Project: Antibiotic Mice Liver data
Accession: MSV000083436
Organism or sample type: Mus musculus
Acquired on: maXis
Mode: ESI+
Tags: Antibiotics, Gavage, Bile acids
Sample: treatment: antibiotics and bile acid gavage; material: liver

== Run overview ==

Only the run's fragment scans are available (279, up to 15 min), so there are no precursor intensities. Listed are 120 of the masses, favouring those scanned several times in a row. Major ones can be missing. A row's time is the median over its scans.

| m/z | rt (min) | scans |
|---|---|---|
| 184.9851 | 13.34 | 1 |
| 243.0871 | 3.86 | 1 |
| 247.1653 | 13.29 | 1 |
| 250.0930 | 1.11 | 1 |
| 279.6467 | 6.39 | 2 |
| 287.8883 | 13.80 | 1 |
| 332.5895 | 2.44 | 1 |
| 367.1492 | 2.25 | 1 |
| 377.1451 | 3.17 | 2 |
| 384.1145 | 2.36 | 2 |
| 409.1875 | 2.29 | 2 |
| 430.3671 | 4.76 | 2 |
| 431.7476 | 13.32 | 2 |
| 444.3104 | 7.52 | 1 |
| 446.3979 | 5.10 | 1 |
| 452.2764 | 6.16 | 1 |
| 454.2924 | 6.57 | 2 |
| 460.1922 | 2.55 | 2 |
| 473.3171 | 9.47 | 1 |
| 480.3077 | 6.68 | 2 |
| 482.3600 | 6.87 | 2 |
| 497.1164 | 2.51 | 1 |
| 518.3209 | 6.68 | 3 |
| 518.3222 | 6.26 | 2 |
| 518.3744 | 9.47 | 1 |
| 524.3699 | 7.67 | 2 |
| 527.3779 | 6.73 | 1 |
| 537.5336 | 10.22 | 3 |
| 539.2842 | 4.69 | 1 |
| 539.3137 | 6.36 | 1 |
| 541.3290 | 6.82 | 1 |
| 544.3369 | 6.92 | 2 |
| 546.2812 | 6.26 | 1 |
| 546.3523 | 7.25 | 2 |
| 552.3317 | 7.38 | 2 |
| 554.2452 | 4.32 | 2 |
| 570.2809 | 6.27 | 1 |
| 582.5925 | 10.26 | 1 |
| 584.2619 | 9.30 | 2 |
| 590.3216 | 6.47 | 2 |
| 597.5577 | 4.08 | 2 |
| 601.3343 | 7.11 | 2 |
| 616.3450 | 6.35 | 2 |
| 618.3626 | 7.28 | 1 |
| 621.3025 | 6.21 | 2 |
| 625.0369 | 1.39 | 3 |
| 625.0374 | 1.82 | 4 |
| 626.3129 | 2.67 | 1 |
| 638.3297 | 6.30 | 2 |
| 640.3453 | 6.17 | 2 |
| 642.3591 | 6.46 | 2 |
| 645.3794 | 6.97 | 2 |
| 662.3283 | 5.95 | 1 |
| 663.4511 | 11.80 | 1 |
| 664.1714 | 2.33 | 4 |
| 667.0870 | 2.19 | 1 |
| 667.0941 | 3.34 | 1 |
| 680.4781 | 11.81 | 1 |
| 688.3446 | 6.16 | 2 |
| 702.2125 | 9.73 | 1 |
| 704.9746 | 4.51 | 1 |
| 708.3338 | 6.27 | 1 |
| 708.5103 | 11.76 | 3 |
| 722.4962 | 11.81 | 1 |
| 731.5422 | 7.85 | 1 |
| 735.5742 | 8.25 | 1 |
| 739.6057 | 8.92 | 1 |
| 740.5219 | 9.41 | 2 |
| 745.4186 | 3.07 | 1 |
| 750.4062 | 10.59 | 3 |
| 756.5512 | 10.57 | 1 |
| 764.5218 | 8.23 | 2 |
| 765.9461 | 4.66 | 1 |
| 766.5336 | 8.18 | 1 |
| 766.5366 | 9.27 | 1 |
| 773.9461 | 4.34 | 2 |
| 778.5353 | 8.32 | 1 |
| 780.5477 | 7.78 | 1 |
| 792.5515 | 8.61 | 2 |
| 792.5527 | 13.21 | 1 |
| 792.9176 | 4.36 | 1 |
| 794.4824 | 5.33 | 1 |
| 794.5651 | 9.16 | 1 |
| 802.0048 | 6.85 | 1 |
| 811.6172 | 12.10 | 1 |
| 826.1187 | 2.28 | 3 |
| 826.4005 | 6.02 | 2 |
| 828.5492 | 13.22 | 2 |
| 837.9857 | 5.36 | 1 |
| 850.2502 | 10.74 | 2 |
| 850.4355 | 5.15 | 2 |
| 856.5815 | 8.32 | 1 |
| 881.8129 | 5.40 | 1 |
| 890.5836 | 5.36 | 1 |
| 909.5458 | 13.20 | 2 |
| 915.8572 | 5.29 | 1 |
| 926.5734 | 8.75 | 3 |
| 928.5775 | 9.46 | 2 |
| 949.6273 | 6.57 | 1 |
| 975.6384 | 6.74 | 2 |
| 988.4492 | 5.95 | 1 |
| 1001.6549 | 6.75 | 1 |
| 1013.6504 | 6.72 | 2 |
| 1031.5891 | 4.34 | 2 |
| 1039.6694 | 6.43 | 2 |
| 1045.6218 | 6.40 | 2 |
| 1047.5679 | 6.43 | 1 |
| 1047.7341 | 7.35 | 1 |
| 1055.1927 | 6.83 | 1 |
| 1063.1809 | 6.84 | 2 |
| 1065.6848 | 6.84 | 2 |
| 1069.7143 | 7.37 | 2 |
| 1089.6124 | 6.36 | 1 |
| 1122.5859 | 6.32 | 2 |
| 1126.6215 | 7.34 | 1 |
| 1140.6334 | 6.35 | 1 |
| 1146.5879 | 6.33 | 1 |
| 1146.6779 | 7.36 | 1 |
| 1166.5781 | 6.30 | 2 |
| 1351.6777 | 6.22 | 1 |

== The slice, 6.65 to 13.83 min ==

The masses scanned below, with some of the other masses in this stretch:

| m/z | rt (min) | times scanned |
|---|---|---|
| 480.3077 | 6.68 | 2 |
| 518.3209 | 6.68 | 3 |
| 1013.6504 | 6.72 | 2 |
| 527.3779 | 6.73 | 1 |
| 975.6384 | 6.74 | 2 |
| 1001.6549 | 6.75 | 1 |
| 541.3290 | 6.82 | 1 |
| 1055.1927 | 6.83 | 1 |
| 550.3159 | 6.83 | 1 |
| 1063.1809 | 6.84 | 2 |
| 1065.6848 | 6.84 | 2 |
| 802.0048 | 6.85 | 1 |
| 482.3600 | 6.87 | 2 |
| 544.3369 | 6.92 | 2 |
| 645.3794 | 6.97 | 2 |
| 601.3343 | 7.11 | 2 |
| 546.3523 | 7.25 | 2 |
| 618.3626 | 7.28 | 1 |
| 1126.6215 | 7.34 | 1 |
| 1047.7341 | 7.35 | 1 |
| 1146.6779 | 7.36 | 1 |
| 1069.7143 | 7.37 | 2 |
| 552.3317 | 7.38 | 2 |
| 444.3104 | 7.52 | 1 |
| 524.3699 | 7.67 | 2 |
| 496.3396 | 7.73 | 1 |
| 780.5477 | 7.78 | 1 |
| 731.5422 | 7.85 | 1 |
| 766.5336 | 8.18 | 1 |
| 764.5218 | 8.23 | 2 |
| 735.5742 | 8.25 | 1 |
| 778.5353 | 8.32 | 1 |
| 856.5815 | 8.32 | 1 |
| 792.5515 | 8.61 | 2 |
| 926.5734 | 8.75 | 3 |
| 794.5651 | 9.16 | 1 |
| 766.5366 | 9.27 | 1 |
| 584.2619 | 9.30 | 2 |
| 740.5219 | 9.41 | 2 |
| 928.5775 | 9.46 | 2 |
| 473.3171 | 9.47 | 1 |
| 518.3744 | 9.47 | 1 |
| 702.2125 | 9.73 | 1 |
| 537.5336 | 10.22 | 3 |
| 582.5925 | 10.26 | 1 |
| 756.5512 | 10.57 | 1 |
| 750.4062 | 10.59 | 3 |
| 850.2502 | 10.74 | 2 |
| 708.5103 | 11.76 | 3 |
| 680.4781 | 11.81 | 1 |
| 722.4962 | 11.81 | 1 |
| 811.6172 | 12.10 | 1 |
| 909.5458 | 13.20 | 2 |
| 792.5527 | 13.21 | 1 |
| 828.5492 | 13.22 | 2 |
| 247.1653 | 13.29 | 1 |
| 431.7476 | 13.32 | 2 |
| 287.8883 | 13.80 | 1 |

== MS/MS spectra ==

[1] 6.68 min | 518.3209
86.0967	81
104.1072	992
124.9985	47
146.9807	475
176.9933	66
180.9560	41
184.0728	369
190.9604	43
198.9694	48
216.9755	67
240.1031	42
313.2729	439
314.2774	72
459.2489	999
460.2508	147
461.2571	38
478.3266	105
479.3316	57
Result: [M+Na]+ of C24H50NO7P. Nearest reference: LPC 16:0; the fit is partial. Class: lysophosphatidylcholine.
Peaks:
459.2489 = C21H41NaO7P+
313.2729 = C19H37O3+
146.9807 = C2H5NaO4P+
104.1072 = C5H14NO+
86.0967 = C5H12N+

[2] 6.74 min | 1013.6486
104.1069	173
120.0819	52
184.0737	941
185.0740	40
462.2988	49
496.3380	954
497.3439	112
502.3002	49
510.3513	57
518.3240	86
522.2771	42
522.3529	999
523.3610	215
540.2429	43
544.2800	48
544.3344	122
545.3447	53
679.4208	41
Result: Appears at about the same time as scan 1, and together they fit one molecule, C24H50NO7P, as [M+Na]+ there and [2M+Na]+ here. The ion is then C48H100N2NaO14P2+.
Peaks:
104.1069 = C5H14NO+

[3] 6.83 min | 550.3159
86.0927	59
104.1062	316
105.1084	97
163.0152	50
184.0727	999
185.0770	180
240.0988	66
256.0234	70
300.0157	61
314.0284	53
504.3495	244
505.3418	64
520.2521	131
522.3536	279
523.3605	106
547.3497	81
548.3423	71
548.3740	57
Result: Best ion formula, uncertain: C26H49NO9P+. A better scan would help confirm this. (p = 0.87).
Peaks:
240.0988 = C8H19NO5P+
163.0152 = C5H8O4P+
104.1062 = C5H14NO+

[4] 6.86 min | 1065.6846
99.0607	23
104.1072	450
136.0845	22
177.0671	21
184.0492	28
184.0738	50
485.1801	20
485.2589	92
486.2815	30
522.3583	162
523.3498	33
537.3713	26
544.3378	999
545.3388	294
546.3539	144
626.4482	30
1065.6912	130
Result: Ion formula C52H104N2NaO14P2+; adduct and structure open. Much of the strong signal is not assigned to this ion.

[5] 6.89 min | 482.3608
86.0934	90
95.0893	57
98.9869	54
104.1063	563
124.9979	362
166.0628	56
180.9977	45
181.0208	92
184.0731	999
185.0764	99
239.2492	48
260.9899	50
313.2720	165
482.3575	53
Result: Probably LPC O-16:0, C24H52NO6P, as [M+H]+. (p = 0.73).
Peaks:
482.3575 = precursor
313.2720 = C19H37O3+
166.0628 = C5H13NO3P+
104.1063 = C5H14NO+

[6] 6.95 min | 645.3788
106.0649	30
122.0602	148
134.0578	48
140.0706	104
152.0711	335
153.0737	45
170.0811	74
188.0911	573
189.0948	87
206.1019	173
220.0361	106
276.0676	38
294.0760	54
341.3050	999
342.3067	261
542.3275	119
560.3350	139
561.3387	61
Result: Fragments with one fitting formula: 170.0811 C8H12NO3+, 140.0706 C7H10NO2+, 122.0602 C7H8NO+.

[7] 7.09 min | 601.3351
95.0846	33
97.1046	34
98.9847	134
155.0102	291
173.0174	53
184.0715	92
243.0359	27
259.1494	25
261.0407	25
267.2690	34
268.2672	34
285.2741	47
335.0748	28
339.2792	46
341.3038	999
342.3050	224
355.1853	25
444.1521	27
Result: Probably LPI 18:0, C27H53O12P, as [M+H]+. (p = 0.75).
Peaks:
341.3038 = C21H41O3+
155.0102 = C3H8O5P+
98.9847 = H4O4P+

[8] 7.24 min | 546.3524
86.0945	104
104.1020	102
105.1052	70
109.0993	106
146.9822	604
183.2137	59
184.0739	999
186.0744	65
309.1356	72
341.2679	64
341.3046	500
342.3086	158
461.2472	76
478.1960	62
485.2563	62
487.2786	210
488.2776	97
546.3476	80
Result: Best ion formula, uncertain: C26H54NNaO7P+. (p = 0.87). Likely class: Glycerophospholipids. This ion alone may not settle the call.
Peaks:
546.3476 = precursor
487.2786 = C23H45NaO7P+
341.3046 = C21H41O3+
341.2679 = C20H37O4+
146.9822 = C2H5NaO4P+

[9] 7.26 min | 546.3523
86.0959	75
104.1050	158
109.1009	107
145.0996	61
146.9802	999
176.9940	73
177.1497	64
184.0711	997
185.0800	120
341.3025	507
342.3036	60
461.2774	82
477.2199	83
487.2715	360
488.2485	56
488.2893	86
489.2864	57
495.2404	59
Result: Ion formula C26H54NNaO7P+; adduct and structure open.

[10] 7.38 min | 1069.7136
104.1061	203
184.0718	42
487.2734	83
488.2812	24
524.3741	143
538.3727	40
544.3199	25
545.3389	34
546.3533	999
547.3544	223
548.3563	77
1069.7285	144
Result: Ion formula C52H108N2NaO14P2+; adduct and structure open. Much of the strong signal is not assigned to this ion.

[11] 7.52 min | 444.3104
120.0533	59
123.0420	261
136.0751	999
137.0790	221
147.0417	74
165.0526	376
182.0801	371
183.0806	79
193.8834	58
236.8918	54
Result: Best ion formula, uncertain: C27H42NO4+. The call may need more than this one scan. (p = 0.58).
Peaks:
182.0801 = C9H12NO3+
136.0751 = C8H10NO+

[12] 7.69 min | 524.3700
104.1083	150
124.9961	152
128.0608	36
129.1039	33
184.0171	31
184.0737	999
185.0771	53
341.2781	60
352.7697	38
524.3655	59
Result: Ion formula C26H55NO7P+; adduct and structure open. (p = 0.98) Likely class: Glycerophospholipids. A better scan would help confirm this.

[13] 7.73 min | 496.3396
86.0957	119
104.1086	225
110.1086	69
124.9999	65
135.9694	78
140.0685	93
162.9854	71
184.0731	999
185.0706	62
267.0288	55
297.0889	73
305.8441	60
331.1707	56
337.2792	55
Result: Ion formula C24H51NO7P+; adduct and structure open. A better scan would help confirm this. (p = 0.97).
Peaks:
124.9999 = C2H6O4P+
86.0957 = C5H12N+

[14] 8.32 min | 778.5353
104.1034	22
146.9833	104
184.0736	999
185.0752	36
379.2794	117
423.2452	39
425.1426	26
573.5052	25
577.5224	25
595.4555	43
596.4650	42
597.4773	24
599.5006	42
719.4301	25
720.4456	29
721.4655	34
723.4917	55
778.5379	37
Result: [M+H]+ of PC 36:6, C44H76NO8P. (p = 0.94).
Peaks:
778.5379 = precursor
723.4917 = C41H72O8P+
599.5006 = C39H67O4+
146.9833 = C4H4O4P+

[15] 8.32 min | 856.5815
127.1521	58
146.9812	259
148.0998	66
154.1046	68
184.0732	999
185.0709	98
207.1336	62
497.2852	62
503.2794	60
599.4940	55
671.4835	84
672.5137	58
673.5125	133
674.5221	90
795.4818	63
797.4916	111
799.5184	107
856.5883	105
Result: Likely formula C50H82NO8P ([M+H]+, ion C50H83NO8P+). (p = 1.00).
Peaks:
856.5883 = precursor
673.5125 = C38H74O7P+
672.5137 = C48H66NO+

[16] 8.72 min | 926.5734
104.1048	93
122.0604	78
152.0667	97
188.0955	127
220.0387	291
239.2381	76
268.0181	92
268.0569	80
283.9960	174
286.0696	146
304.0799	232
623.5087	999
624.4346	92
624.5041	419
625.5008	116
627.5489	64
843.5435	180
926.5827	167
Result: [M+H]+ of C49H84NO13P; a weak lead is CCC=CCC=CCC=CCC=CCC=CCC=CCCC(=O)OC(COC(=O)CCCCCCCCCCCCCCC)COP(=O)(O)OCCNCC1(O)OCC(O)C(O)C1O or something close to it. (p = 0.51). Likely class: Glycerophospholipids.
Peaks:
926.5827 = precursor
625.5008 = C37H69O7+
624.5041 = C33H70NO9+
623.5087 = C34H71O9+
286.0696 = C15H12NO5+
283.9960 = C10H7NO7P+
268.0569 = C8H15NO7P+
122.0604 = C7H8NO+

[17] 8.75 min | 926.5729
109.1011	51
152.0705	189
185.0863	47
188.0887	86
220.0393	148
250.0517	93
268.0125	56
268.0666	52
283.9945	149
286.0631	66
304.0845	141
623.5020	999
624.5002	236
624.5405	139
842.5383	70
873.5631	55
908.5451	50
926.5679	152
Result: Best ion formula, uncertain: C49H85NO13P+. (p = 0.80). Likely class: Glycerophospholipids.
Peaks:
926.5679 = precursor
304.0845 = C16H17O4P+•
283.9945 = C10H7NO7P+
268.0666 = C8H14NO9+
152.0705 = C8H10NO2+
109.1011 = C8H13+

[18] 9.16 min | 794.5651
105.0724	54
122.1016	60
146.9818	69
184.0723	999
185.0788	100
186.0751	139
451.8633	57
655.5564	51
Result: Likely formula C45H80NO8P ([M+H]+, ion C45H81NO8P+). A better scan would help confirm this. (p = 0.74)

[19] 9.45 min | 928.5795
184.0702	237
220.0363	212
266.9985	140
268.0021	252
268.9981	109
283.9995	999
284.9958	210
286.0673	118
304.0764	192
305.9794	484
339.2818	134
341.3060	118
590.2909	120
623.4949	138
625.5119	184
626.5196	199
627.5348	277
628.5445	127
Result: Not annotated.

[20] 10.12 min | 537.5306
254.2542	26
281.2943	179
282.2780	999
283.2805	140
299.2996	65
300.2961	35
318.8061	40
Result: [M+H]+ of C34H68N2O2; a weak lead is N-[2-(hexadecanoylamino)ethyl]hexadecanamide, CCCCCCCCCCCCCCCC(=O)NCCNC(=O)CCCCCCCCCCCCCCC or something close to it. (p = 0.68). Likely class: Fatty Acyls.
Peaks:
282.2780 = C18H36NO+
281.2943 = C18H37N2+

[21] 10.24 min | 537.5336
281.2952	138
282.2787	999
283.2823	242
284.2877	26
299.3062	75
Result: [M+H]+ of C34H68N2O2; a weak lead is N-[2-(hexadecanoylamino)ethyl]hexadecanamide, CCCCCCCCCCCCCCCC(=O)NCCNC(=O)CCCCCCCCCCCCCCC or something close to it. (p = 0.68). Likely class: Fatty Acyls.
Peaks:
299.3062 = C18H39N2O+
282.2787 = C18H36NO+
281.2952 = C18H37N2+

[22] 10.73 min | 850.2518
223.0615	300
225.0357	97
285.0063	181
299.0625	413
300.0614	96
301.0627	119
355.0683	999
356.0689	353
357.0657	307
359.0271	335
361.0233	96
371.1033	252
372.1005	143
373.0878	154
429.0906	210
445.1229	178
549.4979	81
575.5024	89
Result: Likely siloxane background ion. (p = 0.95)

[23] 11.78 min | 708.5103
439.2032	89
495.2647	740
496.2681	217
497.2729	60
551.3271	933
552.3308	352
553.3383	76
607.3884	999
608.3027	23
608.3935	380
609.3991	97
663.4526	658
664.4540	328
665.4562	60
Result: Tentative formulas, best first: C37H76NO7P2+, score 0.11. Precursor loses C2H7N to 663.4526.

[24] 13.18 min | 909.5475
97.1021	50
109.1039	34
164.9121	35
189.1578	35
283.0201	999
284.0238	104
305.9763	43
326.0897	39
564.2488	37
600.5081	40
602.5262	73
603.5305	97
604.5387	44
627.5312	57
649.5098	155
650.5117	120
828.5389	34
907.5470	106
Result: A weak lead: PI 38:4, C47H83O13P, [M+Na]+. (p = 0.51)

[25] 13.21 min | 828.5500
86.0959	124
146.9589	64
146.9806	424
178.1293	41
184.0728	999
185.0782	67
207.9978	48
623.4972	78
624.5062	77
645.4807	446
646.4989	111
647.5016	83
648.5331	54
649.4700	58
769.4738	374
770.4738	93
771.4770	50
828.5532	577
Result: Best ion formula, uncertain: C46H80NNaO8P+. (p = 0.89). Likely class: Glycerophospholipids.
Peaks:
828.5532 = precursor
770.4738 = C42H70NNaO8P+
769.4738 = C43H71NaO8P+
649.4700 = C40H67NaO3P+
207.9978 = C3H8NNaO6P+
146.9806 = C2H5NaO4P+
86.0959 = C5H12N+

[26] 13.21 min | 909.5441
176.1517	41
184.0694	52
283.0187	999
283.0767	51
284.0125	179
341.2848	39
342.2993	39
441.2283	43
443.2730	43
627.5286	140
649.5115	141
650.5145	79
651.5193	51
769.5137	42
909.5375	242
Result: A weak lead: PI 38:4, C47H83O13P, [M+Na]+. (p = 0.51).
Peaks:
909.5375 = precursor
627.5286 = C39H72NaO4+
283.0767 = C11H16NaO7+
283.0187 = C6H13NaO9P+

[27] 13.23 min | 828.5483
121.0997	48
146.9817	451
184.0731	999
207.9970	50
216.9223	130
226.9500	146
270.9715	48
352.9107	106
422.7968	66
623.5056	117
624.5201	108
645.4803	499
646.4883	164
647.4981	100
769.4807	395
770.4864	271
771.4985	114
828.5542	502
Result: Best ion formula, uncertain: C46H80NNaO8P+. (p = 0.63). Likely class: Glycerophospholipids.
Peaks:
828.5542 = precursor
770.4864 = C43H72NaO8P+•
207.9970 = C3H8NNaO6P+
146.9817 = C2H5NaO4P+

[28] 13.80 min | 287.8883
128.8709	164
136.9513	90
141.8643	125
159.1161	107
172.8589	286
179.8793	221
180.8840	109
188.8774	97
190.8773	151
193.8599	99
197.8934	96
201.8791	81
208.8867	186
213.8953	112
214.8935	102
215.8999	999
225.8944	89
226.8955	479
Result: Likely inorganic or metal-containing ion. (p = 0.65)

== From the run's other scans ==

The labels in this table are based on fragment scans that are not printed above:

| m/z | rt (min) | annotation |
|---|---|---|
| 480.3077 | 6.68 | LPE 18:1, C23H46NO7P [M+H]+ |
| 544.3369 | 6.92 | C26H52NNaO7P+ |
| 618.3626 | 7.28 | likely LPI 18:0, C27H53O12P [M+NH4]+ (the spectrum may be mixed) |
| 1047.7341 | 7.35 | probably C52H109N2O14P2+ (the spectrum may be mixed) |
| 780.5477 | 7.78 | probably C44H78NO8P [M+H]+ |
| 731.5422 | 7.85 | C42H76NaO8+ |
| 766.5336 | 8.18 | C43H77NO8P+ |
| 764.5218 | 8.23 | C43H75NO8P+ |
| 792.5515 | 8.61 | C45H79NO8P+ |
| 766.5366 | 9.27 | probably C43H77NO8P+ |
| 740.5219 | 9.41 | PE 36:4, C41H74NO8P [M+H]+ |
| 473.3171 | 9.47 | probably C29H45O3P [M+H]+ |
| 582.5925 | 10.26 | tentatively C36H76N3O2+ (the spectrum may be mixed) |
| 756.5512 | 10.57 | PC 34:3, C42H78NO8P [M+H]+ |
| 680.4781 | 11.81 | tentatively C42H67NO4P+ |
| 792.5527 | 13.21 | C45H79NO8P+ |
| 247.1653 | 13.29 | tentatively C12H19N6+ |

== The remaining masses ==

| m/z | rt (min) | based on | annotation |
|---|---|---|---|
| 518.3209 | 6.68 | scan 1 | tentatively LPC 16:0 or an isomer, C24H50NO7P [M+Na]+ |
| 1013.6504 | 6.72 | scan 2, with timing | probably [2M+Na]+ of the molecule that gives 518.3209 (tentatively LPC 16:0 or an isomer) |
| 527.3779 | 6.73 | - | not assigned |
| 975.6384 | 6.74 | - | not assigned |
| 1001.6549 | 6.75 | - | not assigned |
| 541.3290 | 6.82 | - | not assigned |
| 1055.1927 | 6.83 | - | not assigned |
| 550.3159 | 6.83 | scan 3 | tentatively C26H49NO9P+ |
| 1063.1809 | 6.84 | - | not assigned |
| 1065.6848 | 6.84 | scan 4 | probably C52H104N2NaO14P2+ (the spectrum may be mixed) |
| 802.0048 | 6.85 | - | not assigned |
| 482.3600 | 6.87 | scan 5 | likely LPC O-16:0, C24H52NO6P [M+H]+ |
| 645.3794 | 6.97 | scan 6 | not assigned |
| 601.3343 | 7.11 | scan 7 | likely LPI 18:0, C27H53O12P [M+H]+ |
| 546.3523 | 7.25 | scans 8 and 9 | tentatively C26H54NNaO7P+ |
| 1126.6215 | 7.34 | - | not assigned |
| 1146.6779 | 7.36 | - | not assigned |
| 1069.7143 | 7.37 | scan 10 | probably C52H108N2NaO14P2+ (the spectrum may be mixed) |
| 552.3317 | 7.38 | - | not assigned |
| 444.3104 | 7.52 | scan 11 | tentatively C27H42NO4+ |
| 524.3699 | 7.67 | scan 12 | probably C26H55NO7P+ |
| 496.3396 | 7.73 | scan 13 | probably C24H51NO7P+ |
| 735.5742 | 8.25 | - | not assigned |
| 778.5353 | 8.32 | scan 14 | PC 36:6, C44H76NO8P [M+H]+ |
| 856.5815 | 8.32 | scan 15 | probably C50H82NO8P [M+H]+ |
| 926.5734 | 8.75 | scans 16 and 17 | tentatively CCC=CCC=CCC=CCC=CCC=CCC=CCCC(=O)OC(COC(=O)CCCCCCCCCCCCCCC)COP(=O)(O)OCCNCC1(O)OCC(O)C(O)C1O or an isomer, C49H84NO13P [M+H]+ |
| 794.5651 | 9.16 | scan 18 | probably C45H80NO8P [M+H]+ |
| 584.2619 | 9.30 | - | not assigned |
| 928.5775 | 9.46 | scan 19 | not assigned |
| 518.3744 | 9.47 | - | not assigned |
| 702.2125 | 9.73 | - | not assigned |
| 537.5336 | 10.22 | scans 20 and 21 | tentatively N-[2-(hexadecanoylamino)ethyl]hexadecanamide or an isomer, C34H68N2O2 [M+H]+, usually a lab contaminant |
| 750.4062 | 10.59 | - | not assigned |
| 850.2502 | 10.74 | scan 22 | probably a siloxane background ion |
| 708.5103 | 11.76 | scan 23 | not assigned |
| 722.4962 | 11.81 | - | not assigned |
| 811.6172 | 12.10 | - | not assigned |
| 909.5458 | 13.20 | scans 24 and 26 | tentatively PI 38:4, C47H83O13P [M+Na]+ |
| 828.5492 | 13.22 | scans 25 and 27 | tentatively C46H80NNaO8P+ |
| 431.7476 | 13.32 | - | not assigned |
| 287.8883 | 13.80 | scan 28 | probably an inorganic or metal-containing ion |

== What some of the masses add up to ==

- At 6.68 min, 2 masses probably come from one molecule, tentatively LPC 16:0 or an isomer (C24H50NO7P): 518.3209 [M+Na]+ and 1013.6504 [2M+Na]+.